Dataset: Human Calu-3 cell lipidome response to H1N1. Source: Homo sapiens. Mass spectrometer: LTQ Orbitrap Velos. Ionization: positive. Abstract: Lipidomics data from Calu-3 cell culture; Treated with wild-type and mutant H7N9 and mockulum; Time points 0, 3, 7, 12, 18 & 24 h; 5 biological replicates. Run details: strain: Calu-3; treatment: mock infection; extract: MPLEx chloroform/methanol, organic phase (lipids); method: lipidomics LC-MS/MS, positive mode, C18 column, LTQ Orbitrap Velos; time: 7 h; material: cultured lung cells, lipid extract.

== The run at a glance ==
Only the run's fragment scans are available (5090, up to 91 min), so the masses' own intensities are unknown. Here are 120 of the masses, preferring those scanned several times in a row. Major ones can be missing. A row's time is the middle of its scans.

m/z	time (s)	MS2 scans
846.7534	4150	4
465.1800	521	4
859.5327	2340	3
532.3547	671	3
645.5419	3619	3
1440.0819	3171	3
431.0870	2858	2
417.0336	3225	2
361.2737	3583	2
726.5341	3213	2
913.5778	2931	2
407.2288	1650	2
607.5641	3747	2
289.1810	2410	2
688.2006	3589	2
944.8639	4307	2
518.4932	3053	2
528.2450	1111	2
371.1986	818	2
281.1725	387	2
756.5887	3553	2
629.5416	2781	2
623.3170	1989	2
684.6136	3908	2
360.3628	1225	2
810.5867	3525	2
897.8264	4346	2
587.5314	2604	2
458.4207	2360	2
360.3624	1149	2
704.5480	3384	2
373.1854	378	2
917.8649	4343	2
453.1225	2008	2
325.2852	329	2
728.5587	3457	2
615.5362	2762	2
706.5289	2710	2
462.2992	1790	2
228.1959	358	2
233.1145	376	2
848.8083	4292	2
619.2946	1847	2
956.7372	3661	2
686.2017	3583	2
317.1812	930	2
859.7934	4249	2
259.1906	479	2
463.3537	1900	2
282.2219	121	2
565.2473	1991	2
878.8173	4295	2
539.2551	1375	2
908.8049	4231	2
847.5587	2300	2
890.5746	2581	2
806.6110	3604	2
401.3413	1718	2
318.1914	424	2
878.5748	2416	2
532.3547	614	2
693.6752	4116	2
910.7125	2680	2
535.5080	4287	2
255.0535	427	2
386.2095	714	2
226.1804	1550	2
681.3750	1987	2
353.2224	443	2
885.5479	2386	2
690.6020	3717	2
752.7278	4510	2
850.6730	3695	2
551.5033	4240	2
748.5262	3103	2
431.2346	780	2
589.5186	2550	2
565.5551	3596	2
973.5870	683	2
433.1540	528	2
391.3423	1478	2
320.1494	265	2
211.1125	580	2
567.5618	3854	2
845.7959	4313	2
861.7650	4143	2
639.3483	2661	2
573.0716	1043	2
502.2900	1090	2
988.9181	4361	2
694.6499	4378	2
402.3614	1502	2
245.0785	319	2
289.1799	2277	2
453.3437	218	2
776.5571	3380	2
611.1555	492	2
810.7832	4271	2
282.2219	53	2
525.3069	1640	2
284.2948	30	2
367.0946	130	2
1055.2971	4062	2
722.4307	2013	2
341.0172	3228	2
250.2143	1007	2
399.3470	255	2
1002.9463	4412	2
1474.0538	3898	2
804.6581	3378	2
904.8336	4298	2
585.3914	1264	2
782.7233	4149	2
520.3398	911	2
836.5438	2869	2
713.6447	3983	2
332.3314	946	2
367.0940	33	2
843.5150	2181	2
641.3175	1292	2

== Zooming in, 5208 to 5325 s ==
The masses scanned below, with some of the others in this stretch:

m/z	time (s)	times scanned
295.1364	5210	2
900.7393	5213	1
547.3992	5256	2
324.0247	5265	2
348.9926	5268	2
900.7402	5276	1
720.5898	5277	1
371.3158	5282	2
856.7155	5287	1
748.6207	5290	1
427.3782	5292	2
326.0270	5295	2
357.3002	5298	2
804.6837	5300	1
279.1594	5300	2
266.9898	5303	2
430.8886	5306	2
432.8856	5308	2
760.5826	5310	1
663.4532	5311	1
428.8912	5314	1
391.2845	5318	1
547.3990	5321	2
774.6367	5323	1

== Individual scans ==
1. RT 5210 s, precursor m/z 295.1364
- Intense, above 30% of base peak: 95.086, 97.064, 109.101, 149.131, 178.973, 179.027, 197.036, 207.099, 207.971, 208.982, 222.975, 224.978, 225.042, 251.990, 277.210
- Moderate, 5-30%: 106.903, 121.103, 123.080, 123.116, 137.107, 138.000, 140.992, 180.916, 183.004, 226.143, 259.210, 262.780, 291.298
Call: Small ions: 137.107 C8H13N2+, 123.116 C9H15+, 109.101 C8H13+, 95.086 C7H11+.

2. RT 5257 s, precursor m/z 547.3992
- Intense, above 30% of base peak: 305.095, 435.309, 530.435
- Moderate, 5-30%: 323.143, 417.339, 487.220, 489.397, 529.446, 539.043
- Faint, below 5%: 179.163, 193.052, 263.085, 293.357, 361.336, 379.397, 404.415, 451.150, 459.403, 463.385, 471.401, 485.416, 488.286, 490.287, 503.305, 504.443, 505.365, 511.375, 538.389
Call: Ion formula C33H55O6+; adduct and structure open. A better scan would help confirm this. Much of the strong signal is not assigned to this ion.

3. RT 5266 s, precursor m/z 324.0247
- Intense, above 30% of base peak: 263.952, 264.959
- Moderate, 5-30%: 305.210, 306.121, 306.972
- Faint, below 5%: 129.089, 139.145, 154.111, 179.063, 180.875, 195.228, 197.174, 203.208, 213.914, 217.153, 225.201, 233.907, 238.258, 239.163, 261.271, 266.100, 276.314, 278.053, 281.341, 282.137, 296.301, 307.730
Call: Reads as inorganic or metal-containing ion.

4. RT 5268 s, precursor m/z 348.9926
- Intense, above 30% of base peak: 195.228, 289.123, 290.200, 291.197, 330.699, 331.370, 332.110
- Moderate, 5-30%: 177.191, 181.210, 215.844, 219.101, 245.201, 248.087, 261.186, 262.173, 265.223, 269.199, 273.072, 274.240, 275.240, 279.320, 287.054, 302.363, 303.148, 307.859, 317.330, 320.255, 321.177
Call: Reads as inorganic or metal-containing ion. A better scan would help confirm this.

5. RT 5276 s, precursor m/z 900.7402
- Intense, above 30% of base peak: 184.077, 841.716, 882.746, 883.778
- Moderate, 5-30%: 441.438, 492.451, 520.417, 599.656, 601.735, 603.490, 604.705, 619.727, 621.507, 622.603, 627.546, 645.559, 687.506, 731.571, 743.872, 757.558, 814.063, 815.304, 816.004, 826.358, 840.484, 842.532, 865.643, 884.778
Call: Best ion formula, uncertain: C52H103NO8P+. Much of the strong signal is not assigned to this ion.

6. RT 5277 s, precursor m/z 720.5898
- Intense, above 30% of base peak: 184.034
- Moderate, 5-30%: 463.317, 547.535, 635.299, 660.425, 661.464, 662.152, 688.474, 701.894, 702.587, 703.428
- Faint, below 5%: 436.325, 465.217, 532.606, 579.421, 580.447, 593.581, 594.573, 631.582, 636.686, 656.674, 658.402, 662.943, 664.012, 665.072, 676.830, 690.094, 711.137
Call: Best ion formula, uncertain: C40H83NO7P+.

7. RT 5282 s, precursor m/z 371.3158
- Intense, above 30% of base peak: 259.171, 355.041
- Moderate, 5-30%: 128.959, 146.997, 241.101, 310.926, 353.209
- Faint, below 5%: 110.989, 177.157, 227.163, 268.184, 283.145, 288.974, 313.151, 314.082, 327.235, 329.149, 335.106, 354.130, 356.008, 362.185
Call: Ion formula C22H43O4+; adduct and structure open. A better scan would help confirm this. Much of the strong signal is not assigned to this ion.

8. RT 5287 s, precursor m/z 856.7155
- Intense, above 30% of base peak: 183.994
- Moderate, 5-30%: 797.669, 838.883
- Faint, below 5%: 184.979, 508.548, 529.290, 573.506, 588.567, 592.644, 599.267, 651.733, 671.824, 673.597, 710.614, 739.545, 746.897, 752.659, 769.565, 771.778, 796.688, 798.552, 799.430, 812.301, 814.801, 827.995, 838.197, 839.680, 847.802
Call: Best ion formula, uncertain: C50H99NO7P+. A better scan would help confirm this.

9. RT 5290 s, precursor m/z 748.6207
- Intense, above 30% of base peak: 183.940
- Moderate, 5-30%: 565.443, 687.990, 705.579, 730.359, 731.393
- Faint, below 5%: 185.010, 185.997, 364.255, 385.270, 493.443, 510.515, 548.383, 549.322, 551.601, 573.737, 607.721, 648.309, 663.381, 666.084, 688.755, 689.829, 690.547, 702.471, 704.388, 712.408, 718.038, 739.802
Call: Best ion formula, uncertain: C42H87NO7P+.

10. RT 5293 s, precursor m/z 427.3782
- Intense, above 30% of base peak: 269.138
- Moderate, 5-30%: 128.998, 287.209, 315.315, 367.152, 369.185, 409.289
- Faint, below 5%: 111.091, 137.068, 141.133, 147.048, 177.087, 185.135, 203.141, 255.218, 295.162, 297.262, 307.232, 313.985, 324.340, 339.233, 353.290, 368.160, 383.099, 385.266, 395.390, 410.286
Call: Ion formula C26H51O4+; adduct and structure open. A better scan would help confirm this. Much of the strong signal is not assigned to this ion.

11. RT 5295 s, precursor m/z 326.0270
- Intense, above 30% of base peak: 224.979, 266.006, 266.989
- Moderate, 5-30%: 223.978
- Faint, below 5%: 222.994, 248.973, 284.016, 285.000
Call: Reads as inorganic or metal-containing ion. A better scan would help confirm this.

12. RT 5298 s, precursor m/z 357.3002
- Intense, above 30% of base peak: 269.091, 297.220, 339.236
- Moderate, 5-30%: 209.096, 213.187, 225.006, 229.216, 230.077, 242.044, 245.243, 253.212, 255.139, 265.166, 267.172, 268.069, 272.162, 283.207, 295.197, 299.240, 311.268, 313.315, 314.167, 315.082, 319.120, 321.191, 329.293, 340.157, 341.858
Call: Best ion formula, uncertain: C21H41O4+. A better scan would help confirm this.

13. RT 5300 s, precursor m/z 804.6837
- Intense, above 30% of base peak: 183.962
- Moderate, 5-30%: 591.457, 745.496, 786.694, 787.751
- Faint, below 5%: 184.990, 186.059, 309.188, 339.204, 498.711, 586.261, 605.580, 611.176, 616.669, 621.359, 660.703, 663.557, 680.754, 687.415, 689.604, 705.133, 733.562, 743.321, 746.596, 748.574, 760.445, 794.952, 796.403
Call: Best ion formula, uncertain: C46H95NO7P+. A better scan would help confirm this.

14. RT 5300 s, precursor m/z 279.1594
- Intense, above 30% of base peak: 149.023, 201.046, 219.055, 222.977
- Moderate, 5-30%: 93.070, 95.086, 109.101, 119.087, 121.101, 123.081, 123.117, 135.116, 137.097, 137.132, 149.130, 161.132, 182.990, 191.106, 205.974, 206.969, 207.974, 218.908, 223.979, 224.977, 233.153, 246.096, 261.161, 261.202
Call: Likely formula C16H22O4 ([M+H]+, ion C16H23O4+).

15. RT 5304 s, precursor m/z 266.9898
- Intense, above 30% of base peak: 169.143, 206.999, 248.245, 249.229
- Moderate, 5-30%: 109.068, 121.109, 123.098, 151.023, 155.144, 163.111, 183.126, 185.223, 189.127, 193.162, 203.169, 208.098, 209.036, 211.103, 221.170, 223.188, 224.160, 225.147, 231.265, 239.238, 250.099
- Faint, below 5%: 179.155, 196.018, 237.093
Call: Reads as inorganic or metal-containing ion. A better scan would help confirm this.

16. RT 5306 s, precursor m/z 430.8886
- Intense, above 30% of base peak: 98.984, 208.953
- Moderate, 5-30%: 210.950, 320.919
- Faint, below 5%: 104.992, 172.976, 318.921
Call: Reads as inorganic or metal-containing ion.

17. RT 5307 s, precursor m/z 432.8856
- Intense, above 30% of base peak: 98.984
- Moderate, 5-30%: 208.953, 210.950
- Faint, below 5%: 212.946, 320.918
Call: Reads as inorganic or metal-containing ion.

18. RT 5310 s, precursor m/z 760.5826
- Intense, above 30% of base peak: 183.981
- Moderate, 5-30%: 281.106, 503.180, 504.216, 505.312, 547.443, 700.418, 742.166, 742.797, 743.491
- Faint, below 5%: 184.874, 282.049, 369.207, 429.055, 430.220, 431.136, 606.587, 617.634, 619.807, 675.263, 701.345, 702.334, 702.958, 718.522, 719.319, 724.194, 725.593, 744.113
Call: Best ion formula, uncertain: C42H83NO8P+. A better scan would help confirm this.

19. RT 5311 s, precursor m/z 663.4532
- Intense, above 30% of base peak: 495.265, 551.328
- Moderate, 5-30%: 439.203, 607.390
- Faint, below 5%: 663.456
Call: Likely Tris(2,4-di-tert-butylphenyl)phosphate, CC(C)(C)c1ccc(OP(=O)(Oc2ccc(C(C)(C)C)cc2C(C)(C)C)Oc2ccc(C(C)(C)C)cc2C(C)(C)C)c(C(C)(C)C)c1 (C42H63O4P, [M+H]+). Class: Organic phosphoric acids and derivatives.
Annotated peaks:
- 439.203 = C26H32O4P+
- 495.265 = C30H40O4P+
- 551.328 = C34H48O4P+
- 607.390 = C38H56O4P+ (loss of C4H8)
- 663.456 = C42H64O4P+ (precursor)
Chance of each structure for C42H63O4P [M+H]+:
- Tris(2,4-di-tert-butylphenyl)phosphate, CC(C)(C)c1ccc(OP(=O)(Oc2ccc(C(C)(C)C)cc2C(C)(C)C)Oc2ccc(C(C)(C)C)cc2C(C)(C)C)c(C(C)(C)C)c1: 0.80
- tris(3,5-ditert-butylphenyl) phosphate, CC(C)(C)c1cc(OP(=O)(Oc2cc(C(C)(C)C)cc(C(C)(C)C)c2)Oc2cc(C(C)(C)C)cc(C(C)(C)C)c2)cc(C(C)(C)C)c1: 0.04
- not listed: 0.16

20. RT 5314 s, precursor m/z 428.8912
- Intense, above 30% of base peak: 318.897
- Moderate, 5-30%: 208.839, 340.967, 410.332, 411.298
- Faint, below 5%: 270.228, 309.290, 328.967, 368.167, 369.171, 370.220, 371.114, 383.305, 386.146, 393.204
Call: Reads as inorganic or metal-containing ion.

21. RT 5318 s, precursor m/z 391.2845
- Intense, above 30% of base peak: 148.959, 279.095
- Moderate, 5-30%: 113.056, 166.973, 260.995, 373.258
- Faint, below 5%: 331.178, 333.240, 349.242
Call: Best ion formula, uncertain: C24H39O4+. A better scan would help confirm this. Much of the strong signal is not assigned to this ion.

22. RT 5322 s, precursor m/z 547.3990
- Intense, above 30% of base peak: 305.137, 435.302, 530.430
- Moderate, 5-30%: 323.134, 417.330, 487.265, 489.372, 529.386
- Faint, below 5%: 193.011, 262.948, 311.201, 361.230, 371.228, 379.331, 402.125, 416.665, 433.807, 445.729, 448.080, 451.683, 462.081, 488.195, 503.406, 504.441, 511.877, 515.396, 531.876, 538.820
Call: Likely formula C33H54O6 ([M+H]+, ion C33H55O6+).

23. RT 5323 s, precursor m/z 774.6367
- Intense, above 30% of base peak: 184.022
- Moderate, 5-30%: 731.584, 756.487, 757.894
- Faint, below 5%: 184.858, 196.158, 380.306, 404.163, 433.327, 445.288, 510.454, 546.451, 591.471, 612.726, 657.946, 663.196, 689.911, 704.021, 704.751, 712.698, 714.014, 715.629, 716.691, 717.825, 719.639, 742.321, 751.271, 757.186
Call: Best ion formula, uncertain: C44H89NO7P+. A better scan would help confirm this. Much of the strong signal is not assigned to this ion.

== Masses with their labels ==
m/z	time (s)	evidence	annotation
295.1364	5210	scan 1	unlabelled
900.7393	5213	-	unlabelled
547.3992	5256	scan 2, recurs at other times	probably C33H55O6+ (the spectrum may be mixed) (perhaps background, or a peak's tail)
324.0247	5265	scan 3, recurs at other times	probably an inorganic or metal-containing ion (perhaps background, or a peak's tail)
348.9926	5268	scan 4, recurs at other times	probably an inorganic or metal-containing ion (perhaps background, or a peak's tail)
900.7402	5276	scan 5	tentatively C52H103NO8P+ (the spectrum may be mixed)
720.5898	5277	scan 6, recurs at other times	tentatively C40H83NO7P+ (perhaps background, or a peak's tail)
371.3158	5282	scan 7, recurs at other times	probably C22H43O4+ (the spectrum may be mixed) (perhaps background, or a peak's tail)
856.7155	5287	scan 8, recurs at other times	tentatively C50H99NO7P+ (perhaps background, or a peak's tail)
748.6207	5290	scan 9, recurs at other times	tentatively C42H87NO7P+ (perhaps background, or a peak's tail)
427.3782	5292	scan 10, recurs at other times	probably C26H51O4+ (the spectrum may be mixed) (perhaps background, or a peak's tail)
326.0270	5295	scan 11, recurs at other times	probably an inorganic or metal-containing ion (perhaps background, or a peak's tail)
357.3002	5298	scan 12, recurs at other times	tentatively C21H41O4+ (perhaps background, or a peak's tail)
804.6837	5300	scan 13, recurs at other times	tentatively C46H95NO7P+ (perhaps background, or a peak's tail)
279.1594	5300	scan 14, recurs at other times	probably C16H22O4 [M+H]+ (perhaps background, or a peak's tail)
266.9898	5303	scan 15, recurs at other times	probably an inorganic or metal-containing ion (perhaps background, or a peak's tail)
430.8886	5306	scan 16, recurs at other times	probably an inorganic or metal-containing ion (perhaps background, or a peak's tail)
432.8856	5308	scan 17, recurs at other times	probably an inorganic or metal-containing ion (perhaps background, or a peak's tail)
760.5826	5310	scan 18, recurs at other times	tentatively C42H83NO8P+ (perhaps background, or a peak's tail)
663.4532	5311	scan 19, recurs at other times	likely Tris(2,4-di-tert-butylphenyl)phosphate, C42H63O4P [M+H]+, usually a lab contaminant (perhaps background, or a peak's tail)
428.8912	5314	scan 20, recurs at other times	probably an inorganic or metal-containing ion (perhaps background, or a peak's tail)
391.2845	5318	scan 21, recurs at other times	tentatively C24H39O4+ (the spectrum may be mixed) (perhaps background, or a peak's tail)
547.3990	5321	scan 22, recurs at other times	probably C33H54O6 [M+H]+ (perhaps background, or a peak's tail)
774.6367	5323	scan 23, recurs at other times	tentatively C44H89NO7P+ (the spectrum may be mixed) (perhaps background, or a peak's tail)